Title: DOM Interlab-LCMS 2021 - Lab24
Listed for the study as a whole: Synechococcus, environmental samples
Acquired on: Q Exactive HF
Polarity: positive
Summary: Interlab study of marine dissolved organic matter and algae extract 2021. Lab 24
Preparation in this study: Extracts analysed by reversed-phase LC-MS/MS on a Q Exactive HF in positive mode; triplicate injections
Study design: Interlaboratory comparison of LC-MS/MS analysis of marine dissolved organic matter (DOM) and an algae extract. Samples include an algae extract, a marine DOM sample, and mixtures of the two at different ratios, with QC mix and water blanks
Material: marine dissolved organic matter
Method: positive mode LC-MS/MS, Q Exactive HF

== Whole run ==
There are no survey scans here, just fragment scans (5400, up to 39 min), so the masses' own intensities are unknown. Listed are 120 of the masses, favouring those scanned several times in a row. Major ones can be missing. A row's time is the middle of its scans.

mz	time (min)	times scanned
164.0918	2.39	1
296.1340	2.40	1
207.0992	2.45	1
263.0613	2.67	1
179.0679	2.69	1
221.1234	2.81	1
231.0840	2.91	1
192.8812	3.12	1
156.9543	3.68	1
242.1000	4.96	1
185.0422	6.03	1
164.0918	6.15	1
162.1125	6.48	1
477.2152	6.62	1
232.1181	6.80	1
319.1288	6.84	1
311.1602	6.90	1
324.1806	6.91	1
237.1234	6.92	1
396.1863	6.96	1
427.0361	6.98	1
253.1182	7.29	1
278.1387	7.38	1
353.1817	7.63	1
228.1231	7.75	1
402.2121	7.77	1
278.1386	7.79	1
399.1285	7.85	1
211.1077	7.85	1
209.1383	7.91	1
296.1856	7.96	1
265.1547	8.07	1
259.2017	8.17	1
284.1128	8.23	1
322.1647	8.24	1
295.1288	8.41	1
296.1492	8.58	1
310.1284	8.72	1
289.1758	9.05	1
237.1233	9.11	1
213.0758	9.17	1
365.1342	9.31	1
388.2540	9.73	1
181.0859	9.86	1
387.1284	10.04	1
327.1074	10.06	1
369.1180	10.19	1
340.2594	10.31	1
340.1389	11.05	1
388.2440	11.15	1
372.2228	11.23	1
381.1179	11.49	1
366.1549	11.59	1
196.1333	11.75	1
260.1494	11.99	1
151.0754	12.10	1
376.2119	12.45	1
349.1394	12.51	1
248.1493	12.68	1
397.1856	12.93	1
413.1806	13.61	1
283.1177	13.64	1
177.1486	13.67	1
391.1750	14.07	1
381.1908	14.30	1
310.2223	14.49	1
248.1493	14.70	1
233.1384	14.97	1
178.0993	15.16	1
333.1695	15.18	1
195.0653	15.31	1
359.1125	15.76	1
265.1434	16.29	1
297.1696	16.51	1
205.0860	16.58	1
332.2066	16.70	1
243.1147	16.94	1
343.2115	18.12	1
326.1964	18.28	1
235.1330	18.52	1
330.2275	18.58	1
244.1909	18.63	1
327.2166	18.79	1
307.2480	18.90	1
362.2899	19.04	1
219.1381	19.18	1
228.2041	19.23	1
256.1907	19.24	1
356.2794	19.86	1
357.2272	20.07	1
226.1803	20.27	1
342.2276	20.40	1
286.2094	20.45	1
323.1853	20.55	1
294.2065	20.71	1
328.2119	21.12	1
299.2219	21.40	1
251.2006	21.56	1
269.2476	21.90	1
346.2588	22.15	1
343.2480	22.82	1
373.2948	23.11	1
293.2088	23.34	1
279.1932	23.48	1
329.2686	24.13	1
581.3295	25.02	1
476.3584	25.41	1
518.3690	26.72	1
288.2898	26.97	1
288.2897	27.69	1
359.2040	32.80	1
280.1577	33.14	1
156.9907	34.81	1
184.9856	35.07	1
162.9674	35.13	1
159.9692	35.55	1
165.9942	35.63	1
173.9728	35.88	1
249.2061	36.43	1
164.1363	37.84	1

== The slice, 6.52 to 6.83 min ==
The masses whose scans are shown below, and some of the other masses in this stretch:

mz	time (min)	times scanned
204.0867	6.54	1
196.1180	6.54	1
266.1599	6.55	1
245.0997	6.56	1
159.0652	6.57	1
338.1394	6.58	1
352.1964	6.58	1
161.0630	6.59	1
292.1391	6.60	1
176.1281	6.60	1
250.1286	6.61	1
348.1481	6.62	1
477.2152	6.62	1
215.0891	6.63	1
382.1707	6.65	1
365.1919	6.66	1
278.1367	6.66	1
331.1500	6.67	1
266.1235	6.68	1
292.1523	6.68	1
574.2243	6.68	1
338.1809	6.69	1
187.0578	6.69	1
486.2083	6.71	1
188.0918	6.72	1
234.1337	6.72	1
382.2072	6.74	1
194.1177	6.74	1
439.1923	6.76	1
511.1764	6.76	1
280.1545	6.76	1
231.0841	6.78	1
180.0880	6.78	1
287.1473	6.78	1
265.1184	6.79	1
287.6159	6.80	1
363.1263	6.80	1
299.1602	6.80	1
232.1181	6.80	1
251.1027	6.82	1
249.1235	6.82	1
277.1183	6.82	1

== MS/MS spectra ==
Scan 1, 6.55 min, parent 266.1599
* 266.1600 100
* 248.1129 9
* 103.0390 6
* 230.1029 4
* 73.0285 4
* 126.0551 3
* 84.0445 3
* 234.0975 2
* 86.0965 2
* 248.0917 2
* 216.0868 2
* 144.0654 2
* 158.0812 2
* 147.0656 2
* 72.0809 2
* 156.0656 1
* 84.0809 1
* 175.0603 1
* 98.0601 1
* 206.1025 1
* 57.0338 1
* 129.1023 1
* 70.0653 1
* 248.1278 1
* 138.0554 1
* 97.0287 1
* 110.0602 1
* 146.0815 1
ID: Tentative composition C11H24NO6+. This spectrum alone may not be enough to confirm it. (p = 0.59).
Fragment ions: 57.0338: C3H5O+; 70.0653: C4H8N+; 72.0809: C4H10N+; 73.0285: C3H5O2+; 84.0445: C4H6NO+; 84.0809: C5H10N+; 86.0965: C5H12N+; 97.0287: C5H5O2+; 98.0601: C5H8NO+; 103.0390: C4H7O3+; 110.0602: C6H8NO+; 126.0551: C6H8NO2+; 138.0554: C7H8NO2+; 144.0654: C6H10NO3+; 146.0815: C6H12NO3+; 147.0656: C6H11O4+; 206.1025: C8H16NO5+; 266.1600: precursor

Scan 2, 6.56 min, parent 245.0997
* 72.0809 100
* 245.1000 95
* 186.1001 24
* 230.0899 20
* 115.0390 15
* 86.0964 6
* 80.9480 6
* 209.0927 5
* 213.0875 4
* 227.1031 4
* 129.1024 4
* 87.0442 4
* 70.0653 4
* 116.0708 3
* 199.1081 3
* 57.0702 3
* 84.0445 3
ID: Fragments with one fitting formula: 86.0964 C5H12N+, 72.0809 C4H10N+.

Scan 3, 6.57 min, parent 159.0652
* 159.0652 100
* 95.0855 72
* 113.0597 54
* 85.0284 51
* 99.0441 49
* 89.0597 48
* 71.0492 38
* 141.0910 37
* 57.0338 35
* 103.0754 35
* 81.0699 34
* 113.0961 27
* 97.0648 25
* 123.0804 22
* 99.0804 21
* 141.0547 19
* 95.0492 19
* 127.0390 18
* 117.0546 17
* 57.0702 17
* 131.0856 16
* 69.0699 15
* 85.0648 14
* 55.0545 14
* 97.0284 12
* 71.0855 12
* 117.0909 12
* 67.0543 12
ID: The ion is C7H11O4+. (p = 1.00).
Fragment ions: 55.0545: C4H7+; 57.0338: C3H5O+; 57.0702: C4H9+; 67.0543: C5H7+; 69.0699: C5H9+; 71.0492: C4H7O+; 71.0855: C5H11+; 81.0699: C6H9+; 85.0284: C4H5O2+; 85.0648: C5H9O+; 89.0597: C4H9O2+; 95.0492: C6H7O+; 97.0284: C5H5O2+; 97.0648: C6H9O+; 99.0441: C5H7O2+; 103.0754: C5H11O2+; 113.0597: C6H9O2+; 117.0546: C5H9O3+; 127.0390: C6H7O3+; 141.0547: C7H9O3+; 159.0652: precursor

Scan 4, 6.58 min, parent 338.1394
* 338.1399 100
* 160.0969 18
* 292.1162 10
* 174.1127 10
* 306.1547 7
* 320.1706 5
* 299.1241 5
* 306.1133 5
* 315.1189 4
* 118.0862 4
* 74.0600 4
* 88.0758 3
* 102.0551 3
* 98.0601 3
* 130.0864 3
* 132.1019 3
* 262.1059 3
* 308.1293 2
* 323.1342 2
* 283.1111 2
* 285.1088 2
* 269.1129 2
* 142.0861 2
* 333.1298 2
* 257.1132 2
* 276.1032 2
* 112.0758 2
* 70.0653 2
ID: Mass differences fit CH2O to 308.1293, CH4O to 306.1133. Fragments with one fitting formula: 174.1127 C8H16NO3+, 160.0969 C7H14NO3+, 142.0861 C7H12NO2+, 132.1019 C6H14NO2+, 130.0864 C6H12NO2+, 118.0862 C5H12NO2+, 112.0758 C6H10NO+, 102.0551 C4H8NO2+, 98.0601 C5H8NO+, 88.0758 C4H10NO+, 74.0600 C3H8NO+, 70.0653 C4H8N+.

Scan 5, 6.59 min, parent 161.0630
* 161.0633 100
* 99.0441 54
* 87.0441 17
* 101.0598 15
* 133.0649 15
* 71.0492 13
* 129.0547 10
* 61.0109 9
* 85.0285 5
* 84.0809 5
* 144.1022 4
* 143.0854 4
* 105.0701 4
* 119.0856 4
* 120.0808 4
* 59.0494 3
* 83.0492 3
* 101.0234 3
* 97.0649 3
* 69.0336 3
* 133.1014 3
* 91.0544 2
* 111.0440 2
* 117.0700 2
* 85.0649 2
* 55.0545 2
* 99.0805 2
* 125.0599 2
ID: Tentative composition C7H13O2S+. This spectrum alone may not be enough to confirm it. (p = 0.70).
Fragment ions: 55.0545: C4H7+; 59.0494: C3H7O+; 61.0109: C2H5S+; 69.0336: C4H5O+; 71.0492: C4H7O+; 83.0492: C5H7O+; 85.0285: C4H5O2+; 85.0649: C5H9O+; 87.0441: C4H7O2+; 91.0544: C7H7+; 97.0649: C6H9O+; 99.0441: C5H7O2+; 101.0598: C5H9O2+; 111.0440: C6H7O2+; 161.0633: precursor

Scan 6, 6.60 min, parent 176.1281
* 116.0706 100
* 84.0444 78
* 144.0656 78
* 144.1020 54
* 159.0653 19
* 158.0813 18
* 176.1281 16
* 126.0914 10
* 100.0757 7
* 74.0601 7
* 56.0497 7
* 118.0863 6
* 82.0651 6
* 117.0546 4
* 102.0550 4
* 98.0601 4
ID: Ion C8H18NO3+, likely [M+H]+ of C8H17NO3; structure open. (p = 0.87).
Fragment ions: 56.0497: C3H6N+; 74.0601: C3H8NO+; 82.0651: C5H8N+; 84.0444: C4H6NO+; 100.0757: C5H10NO+; 102.0550: C4H8NO2+; 116.0706: C5H10NO2+; 117.0546: C5H9O3+; 118.0863: C5H12NO2+; 126.0914: C7H12NO+; 144.1020: C7H14NO2+; 176.1281: precursor

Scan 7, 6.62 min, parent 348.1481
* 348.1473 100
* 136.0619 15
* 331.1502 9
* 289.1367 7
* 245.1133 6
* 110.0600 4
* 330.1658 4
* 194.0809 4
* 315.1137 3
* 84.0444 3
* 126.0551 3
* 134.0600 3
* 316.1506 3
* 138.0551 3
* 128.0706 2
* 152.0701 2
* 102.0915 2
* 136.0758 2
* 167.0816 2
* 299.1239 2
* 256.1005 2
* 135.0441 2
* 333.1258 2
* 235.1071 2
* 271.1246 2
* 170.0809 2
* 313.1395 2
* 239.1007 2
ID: Fragments with one fitting formula: 170.0809 C8H12NO3+, 167.0816 C8H11N2O2+, 138.0551 C7H8NO2+, 136.0758 C8H10NO+, 136.0619 C5H6N5+, 128.0706 C6H10NO2+, 126.0551 C6H8NO2+, 110.0600 C6H8NO+, 102.0915 C5H12NO+, 84.0444 C4H6NO+.

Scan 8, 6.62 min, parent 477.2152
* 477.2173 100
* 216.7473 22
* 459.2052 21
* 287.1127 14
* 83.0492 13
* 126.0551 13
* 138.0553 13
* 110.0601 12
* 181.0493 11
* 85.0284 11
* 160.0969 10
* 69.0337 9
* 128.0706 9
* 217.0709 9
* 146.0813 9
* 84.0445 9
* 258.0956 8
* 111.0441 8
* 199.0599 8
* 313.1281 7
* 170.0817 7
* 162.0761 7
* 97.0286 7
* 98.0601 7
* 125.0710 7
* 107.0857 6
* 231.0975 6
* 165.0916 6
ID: Mass differences fit H2O to 459.2052. Fragments with one fitting formula: 170.0817 C8H12NO3+, 165.0916 C10H13O2+, 162.0761 C6H12NO4+, 160.0969 C7H14NO3+, 146.0813 C6H12NO3+, 138.0553 C7H8NO2+, 128.0706 C6H10NO2+, 126.0551 C6H8NO2+, 125.0710 C6H9N2O+, 111.0441 C6H7O2+, 110.0601 C6H8NO+, 107.0857 C8H11+, 98.0601 C5H8NO+, 97.0286 C5H5O2+, 85.0284 C4H5O2+, 84.0445 C4H6NO+, 83.0492 C5H7O+, 69.0337 C4H5O+.

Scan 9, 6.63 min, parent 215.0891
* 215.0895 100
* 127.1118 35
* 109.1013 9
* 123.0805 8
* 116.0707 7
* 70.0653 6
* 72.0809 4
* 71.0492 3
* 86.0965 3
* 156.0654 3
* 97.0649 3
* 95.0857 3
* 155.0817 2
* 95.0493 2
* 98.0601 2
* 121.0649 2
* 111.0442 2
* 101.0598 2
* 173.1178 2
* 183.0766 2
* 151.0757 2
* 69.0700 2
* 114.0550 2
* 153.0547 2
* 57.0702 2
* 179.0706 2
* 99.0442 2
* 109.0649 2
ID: Fragments with one fitting formula: 156.0654 C7H10NO3+, 155.0817 C7H11N2O2+, 101.0598 C5H9O2+, 98.0601 C5H8NO+, 72.0809 C4H10N+, 71.0492 C4H7O+, 70.0653 C4H8N+, 69.0700 C5H9+.

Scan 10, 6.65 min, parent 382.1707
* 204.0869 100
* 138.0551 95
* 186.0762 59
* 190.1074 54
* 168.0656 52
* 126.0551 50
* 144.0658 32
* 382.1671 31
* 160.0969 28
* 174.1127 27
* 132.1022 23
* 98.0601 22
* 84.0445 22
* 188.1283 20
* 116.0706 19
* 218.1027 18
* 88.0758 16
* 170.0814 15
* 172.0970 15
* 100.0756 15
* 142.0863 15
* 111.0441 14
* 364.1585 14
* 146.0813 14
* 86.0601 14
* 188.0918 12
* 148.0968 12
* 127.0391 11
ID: Tentatively alpha-Fucp-(1->3)-GlcpNAcOMe, COC1OC(CO)C(O)C(OC2OC(C)C(O)C(O)C2O)C1NC(C)=O or a related isomer (C15H27NO10, [M+H]+). (p = 0.50). Likely class: Organooxygen compounds.
Fragment ions: 84.0445: C4H6NO+; 86.0601: C4H8NO+; 88.0758: C4H10NO+; 98.0601: C5H8NO+; 100.0756: C5H10NO+; 111.0441: C6H7O2+; 116.0706: C5H10NO2+; 126.0551: C6H8NO2+; 127.0391: C6H7O3+; 132.1022: C6H14NO2+; 138.0551: C7H8NO2+; 142.0863: C7H12NO2+; 144.0658: C6H10NO3+; 146.0813: C6H12NO3+; 148.0968: C6H14NO3+; 160.0969: C7H14NO3+; 168.0656: C8H10NO3+; 170.0814: C8H12NO3+; 172.0970: C8H14NO3+; 174.1127: C8H16NO3+; 186.0762: C8H12NO4+; 188.0918: C8H14NO4+; 188.1283: C9H18NO3+; 190.1074: C8H16NO4+; 204.0869: C8H14NO5+; 218.1027: C9H16NO5+; 382.1671: precursor

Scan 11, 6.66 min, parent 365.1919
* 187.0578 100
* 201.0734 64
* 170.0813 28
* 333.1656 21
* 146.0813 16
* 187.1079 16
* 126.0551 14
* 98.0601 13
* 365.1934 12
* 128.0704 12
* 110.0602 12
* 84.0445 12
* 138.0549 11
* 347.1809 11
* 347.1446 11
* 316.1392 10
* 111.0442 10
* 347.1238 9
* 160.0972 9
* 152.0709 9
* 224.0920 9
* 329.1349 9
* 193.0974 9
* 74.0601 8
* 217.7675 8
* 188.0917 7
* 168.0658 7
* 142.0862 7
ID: Mass differences fit H2O to 347.1809, CH4O to 333.1656. Fragments with one fitting formula: 170.0813 C8H12NO3+, 160.0972 C7H14NO3+, 152.0709 C8H10NO2+, 146.0813 C6H12NO3+, 142.0862 C7H12NO2+, 138.0549 C7H8NO2+, 128.0704 C6H10NO2+, 126.0551 C6H8NO2+, 111.0442 C6H7O2+, 110.0602 C6H8NO+, 98.0601 C5H8NO+, 84.0445 C4H6NO+, 74.0601 C3H8NO+.

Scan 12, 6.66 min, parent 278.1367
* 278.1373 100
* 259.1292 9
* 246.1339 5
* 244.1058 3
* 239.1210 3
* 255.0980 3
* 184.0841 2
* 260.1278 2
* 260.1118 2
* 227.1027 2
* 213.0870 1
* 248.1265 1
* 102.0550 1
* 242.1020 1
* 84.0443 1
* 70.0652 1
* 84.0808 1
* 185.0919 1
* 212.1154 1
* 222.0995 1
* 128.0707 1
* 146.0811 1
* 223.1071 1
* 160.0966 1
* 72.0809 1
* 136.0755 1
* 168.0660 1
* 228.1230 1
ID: Mass differences fit CH2O to 248.1265. Fragments with one fitting formula: 168.0660 C8H10NO3+, 160.0966 C7H14NO3+, 146.0811 C6H12NO3+, 136.0755 C8H10NO+, 128.0707 C6H10NO2+, 102.0550 C4H8NO2+, 84.0808 C5H10N+, 84.0443 C4H6NO+, 72.0809 C4H10N+, 70.0652 C4H8N+.

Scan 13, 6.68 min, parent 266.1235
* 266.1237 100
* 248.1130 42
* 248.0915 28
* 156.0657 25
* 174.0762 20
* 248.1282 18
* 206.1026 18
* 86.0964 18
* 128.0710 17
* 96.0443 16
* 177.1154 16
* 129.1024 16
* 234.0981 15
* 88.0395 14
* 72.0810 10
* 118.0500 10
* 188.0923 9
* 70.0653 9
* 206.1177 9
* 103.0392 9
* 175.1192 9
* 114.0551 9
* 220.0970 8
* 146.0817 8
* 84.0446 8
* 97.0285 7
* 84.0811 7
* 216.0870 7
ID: Tentative composition C10H20NO7+. (p = 0.79).
Fragment ions: 70.0653: C4H8N+; 72.0810: C4H10N+; 84.0446: C4H6NO+; 84.0811: C5H10N+; 86.0964: C5H12N+; 88.0395: C3H6NO2+; 96.0443: C5H6NO+; 97.0285: C5H5O2+; 103.0392: C4H7O3+; 114.0551: C5H8NO2+; 118.0500: C4H8NO3+; 128.0710: C6H10NO2+; 146.0817: C6H12NO3+; 156.0657: C7H10NO3+; 174.0762: C7H12NO4+; 188.0923: C8H14NO4+; 206.1026: C8H16NO5+; 216.0870: C9H14NO5+; 234.0981: C9H16NO6+; 248.1130: C10H18NO6+; 266.1237: precursor

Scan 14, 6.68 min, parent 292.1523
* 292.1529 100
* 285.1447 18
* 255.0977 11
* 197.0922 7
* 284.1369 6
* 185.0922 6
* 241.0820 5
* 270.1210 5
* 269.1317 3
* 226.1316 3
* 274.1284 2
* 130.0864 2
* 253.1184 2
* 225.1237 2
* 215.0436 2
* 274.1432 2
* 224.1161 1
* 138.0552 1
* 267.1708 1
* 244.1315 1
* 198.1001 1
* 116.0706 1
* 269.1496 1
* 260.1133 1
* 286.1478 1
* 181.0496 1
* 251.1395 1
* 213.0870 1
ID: Fragments with one fitting formula: 138.0552 C7H8NO2+, 130.0864 C6H12NO2+, 116.0706 C5H10NO2+.

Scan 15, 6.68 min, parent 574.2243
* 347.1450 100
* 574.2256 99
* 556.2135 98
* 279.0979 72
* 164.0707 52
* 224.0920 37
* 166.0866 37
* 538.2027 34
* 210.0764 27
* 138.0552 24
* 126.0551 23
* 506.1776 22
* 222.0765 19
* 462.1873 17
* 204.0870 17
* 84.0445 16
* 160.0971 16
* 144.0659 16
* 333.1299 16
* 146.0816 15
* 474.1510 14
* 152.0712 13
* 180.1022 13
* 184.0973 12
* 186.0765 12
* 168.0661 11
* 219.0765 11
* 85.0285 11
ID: Mass differences fit H2O to 556.2135, 2 H2O to 538.2027. Formula candidates: C24H36N3O13+, score 0.55. The first would be C24H35N3O13 as [M+H]+. If C24H36N3O13+: fragments: 556.2135 C24H34N3O12+, 538.2027 C24H32N3O11+, 506.1776 C23H28N3O10+, 474.1510 C22H24N3O9+, 462.1873 C22H28N3O8+, 347.1450 C14H23N2O8+, 333.1299 C13H21N2O8+, 279.0979 C13H15N2O5+, 224.0920 C11H14NO4+, 222.0765 C11H12NO4+, 219.0765 C11H11N2O3+, 210.0764 C10H12NO4+, 204.0870 C8H14NO5+, 186.0765 C8H12NO4+, 184.0973 C9H14NO3+, 180.1022 C10H14NO2+, 168.0661 C8H10NO3+, 166.0866 C9H12NO2+, 164.0707 C9H10NO2+, 160.0971 C7H14NO3+, 152.0712 C8H10NO2+, 146.0816 C6H12NO3+, 144.0659 C6H10NO3+, 138.0552 C7H8NO2+, 126.0551 C6H8NO2+, 85.0285 C4H5O2+, 84.0445 C4H6NO+.

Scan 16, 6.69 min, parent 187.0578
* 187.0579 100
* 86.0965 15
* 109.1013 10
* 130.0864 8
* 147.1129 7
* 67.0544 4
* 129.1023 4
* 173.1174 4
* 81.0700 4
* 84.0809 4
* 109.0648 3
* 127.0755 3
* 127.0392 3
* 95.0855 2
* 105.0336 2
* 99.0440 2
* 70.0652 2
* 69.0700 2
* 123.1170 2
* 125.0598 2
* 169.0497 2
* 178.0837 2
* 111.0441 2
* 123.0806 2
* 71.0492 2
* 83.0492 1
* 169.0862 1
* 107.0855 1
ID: Fragments with one fitting formula: 71.0492 C4H7O+.

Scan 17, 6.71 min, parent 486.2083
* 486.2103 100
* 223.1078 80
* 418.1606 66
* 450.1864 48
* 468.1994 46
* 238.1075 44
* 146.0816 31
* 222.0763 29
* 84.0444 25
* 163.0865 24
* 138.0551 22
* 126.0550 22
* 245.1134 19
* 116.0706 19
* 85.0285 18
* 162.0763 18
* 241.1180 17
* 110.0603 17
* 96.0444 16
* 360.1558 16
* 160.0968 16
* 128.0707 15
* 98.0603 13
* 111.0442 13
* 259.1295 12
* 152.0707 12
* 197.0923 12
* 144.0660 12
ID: Mass differences fit 2 H2O to 450.1864. Fragments with one fitting formula: 163.0865 C9H11N2O+, 162.0763 C6H12NO4+, 160.0968 C7H14NO3+, 152.0707 C8H10NO2+, 146.0816 C6H12NO3+, 144.0660 C6H10NO3+, 138.0551 C7H8NO2+, 128.0707 C6H10NO2+, 126.0550 C6H8NO2+, 116.0706 C5H10NO2+, 111.0442 C6H7O2+, 110.0603 C6H8NO+, 98.0603 C5H8NO+, 96.0444 C5H6NO+, 85.0285 C4H5O2+, 84.0444 C4H6NO+. Formula candidates: C21H32N3O10+, score 0.41.

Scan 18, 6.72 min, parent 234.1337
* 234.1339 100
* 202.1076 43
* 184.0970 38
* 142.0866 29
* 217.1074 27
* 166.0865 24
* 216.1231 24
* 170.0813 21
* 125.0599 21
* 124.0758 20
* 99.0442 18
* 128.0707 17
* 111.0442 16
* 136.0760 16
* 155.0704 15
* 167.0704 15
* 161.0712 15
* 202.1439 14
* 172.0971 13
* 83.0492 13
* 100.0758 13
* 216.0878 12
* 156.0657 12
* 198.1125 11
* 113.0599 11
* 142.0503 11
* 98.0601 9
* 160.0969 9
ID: Ion C10H20NO5+, likely [M+H]+ of C10H19NO5; structure open. (p = 0.86).
Fragment ions: 83.0492: C5H7O+; 98.0601: C5H8NO+; 99.0442: C5H7O2+; 100.0758: C5H10NO+; 111.0442: C6H7O2+; 113.0599: C6H9O2+; 124.0758: C7H10NO+; 125.0599: C7H9O2+; 128.0707: C6H10NO2+; 136.0760: C8H10NO+; 142.0866: C7H12NO2+; 155.0704: C8H11O3+; 156.0657: C7H10NO3+; 160.0969: C7H14NO3+; 166.0865: C9H12NO2+; 167.0704: C9H11O3+; 170.0813: C8H12NO3+; 172.0971: C8H14NO3+; 184.0970: C9H14NO3+; 198.1125: C10H16NO3+; 202.1076: C9H16NO4+; 216.1231: C10H18NO4+; 217.1074: C10H17O5+; 234.1339: precursor

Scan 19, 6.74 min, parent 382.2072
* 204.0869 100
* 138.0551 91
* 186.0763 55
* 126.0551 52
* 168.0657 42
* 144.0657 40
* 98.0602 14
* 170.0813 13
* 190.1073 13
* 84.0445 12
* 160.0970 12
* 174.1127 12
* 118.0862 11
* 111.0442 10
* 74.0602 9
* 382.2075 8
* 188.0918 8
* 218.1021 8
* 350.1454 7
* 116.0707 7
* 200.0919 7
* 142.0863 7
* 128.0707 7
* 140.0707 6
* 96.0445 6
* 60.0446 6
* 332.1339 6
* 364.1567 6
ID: Ion C16H32NO9+, likely [M+H]+ of C16H31NO9; structure open. (p = 0.86).
Fragment ions: 60.0446: C2H6NO+; 74.0602: C3H8NO+; 84.0445: C4H6NO+; 96.0445: C5H6NO+; 98.0602: C5H8NO+; 111.0442: C6H7O2+; 116.0707: C5H10NO2+; 118.0862: C5H12NO2+; 126.0551: C6H8NO2+; 128.0707: C6H10NO2+; 138.0551: C7H8NO2+; 140.0707: C7H10NO2+; 142.0863: C7H12NO2+; 144.0657: C6H10NO3+; 160.0970: C7H14NO3+; 168.0657: C8H10NO3+; 170.0813: C8H12NO3+; 174.1127: C8H16NO3+; 186.0763: C8H12NO4+; 188.0918: C8H14NO4+; 190.1073: C8H16NO4+; 200.0919: C9H14NO4+; 204.0869: C8H14NO5+; 218.1021: C9H16NO5+; 382.2075: precursor

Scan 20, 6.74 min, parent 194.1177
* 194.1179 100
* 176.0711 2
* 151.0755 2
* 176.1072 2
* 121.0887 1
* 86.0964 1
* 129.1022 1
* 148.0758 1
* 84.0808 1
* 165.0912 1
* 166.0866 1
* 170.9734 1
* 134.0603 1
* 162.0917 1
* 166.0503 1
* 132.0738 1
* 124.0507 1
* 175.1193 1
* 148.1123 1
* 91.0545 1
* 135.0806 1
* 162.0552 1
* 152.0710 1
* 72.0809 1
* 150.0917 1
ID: Ion C11H16NO2+, likely [M+H]+ of C11H15NO2; structure open. (p = 0.71).
Fragment ions: 72.0809: C4H10N+; 84.0808: C5H10N+; 86.0964: C5H12N+; 91.0545: C7H7+; 121.0887: C8H11N+•; 134.0603: C8H8NO+; 135.0806: C9H11O+; 148.0758: C9H10NO+; 148.1123: C10H14N+; 150.0917: C9H12NO+; 151.0755: C9H11O2+; 152.0710: C8H10NO2+; 162.0917: C10H12NO+; 165.0912: C10H13O2+; 166.0866: C9H12NO2+; 176.1072: C11H14NO+; 194.1179: precursor

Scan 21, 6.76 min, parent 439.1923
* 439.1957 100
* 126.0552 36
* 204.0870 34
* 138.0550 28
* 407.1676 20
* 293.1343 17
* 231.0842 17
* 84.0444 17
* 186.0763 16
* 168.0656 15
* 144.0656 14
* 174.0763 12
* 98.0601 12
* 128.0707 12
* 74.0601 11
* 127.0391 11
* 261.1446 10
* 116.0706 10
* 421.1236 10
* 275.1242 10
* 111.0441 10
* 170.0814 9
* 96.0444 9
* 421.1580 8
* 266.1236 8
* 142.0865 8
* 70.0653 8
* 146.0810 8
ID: Mass differences fit CH4O to 407.1676, C6H10O4 to 293.1343. Fragments with one fitting formula: 174.0763 C7H12NO4+, 170.0814 C8H12NO3+, 168.0656 C8H10NO3+, 146.0810 C6H12NO3+, 144.0656 C6H10NO3+, 142.0865 C7H12NO2+, 138.0550 C7H8NO2+, 128.0707 C6H10NO2+, 127.0391 C6H7O3+, 126.0552 C6H8NO2+, 116.0706 C5H10NO2+, 111.0441 C6H7O2+, 98.0601 C5H8NO+, 96.0444 C5H6NO+, 84.0444 C4H6NO+, 74.0601 C3H8NO+, 70.0653 C4H8N+.

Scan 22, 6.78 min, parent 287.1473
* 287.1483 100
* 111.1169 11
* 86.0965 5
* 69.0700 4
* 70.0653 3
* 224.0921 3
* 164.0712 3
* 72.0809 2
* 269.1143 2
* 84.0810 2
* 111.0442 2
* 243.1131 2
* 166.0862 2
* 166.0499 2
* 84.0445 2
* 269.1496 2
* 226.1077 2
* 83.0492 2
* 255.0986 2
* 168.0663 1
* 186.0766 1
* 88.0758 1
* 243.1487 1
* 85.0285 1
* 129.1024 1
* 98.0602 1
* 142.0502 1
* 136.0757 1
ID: Fragments with one fitting formula: 136.0757 C8H10NO+, 129.1024 C6H13N2O+, 111.1169 C8H15+, 111.0442 C6H7O2+, 98.0602 C5H8NO+, 88.0758 C4H10NO+, 86.0965 C5H12N+, 85.0285 C4H5O2+, 84.0810 C5H10N+, 84.0445 C4H6NO+, 83.0492 C5H7O+, 72.0809 C4H10N+, 70.0653 C4H8N+, 69.0700 C5H9+.

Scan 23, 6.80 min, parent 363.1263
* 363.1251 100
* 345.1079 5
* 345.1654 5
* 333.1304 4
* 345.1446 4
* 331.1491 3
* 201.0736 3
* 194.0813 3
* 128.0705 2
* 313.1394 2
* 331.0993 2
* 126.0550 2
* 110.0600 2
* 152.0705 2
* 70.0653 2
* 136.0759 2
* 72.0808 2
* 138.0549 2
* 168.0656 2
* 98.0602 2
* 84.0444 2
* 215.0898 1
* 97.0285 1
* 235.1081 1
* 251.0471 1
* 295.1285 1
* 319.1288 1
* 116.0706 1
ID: Mass differences fit CH4O to 331.0993, C6H10O5 to 201.0736. Fragments with one fitting formula: 168.0656 C8H10NO3+, 152.0705 C8H10NO2+, 138.0549 C7H8NO2+, 136.0759 C8H10NO+, 128.0705 C6H10NO2+, 126.0550 C6H8NO2+, 116.0706 C5H10NO2+, 110.0600 C6H8NO+, 98.0602 C5H8NO+, 97.0285 C5H5O2+, 84.0444 C4H6NO+, 72.0808 C4H10N+, 70.0653 C4H8N+.

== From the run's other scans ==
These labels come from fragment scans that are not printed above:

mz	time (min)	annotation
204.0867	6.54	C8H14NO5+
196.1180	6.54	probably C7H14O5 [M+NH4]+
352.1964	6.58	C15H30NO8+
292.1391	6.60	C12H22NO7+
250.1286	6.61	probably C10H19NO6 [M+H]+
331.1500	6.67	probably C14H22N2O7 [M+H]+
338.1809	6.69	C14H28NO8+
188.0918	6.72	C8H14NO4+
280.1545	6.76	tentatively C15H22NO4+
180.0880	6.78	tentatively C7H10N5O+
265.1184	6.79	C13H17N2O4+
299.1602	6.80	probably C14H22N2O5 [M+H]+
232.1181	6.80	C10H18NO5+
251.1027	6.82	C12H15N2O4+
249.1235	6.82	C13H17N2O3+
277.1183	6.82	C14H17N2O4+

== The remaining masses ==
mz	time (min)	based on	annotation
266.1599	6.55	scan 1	tentatively C11H24NO6+
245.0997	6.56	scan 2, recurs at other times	not assigned (perhaps background, or a peak's tail)
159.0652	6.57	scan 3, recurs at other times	C7H11O4+ (perhaps background, or a peak's tail)
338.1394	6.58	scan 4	not assigned
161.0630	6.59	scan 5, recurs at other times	tentatively C7H13O2S+ (perhaps background, or a peak's tail)
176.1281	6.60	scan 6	probably C8H17NO3 [M+H]+
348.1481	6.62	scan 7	not assigned
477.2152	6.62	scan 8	not assigned
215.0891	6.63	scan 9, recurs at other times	not assigned (perhaps background, or a peak's tail)
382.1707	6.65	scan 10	tentatively alpha-Fucp-(1->3)-GlcpNAcOMe or an isomer, C15H27NO10 [M+H]+
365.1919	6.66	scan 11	not assigned
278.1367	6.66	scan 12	not assigned
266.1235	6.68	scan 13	tentatively C10H20NO7+
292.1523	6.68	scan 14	not assigned
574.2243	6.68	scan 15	not assigned
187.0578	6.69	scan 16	not assigned
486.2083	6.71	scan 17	not assigned
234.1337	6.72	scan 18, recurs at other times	probably C10H19NO5 [M+H]+ (perhaps background, or a peak's tail)
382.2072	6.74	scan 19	probably C16H31NO9 [M+H]+
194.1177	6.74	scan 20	probably C11H15NO2 [M+H]+
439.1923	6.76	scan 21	not assigned
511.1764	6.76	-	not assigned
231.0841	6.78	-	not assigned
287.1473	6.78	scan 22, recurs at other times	not assigned (perhaps background, or a peak's tail)
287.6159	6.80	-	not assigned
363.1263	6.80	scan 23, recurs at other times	not assigned (perhaps background, or a peak's tail)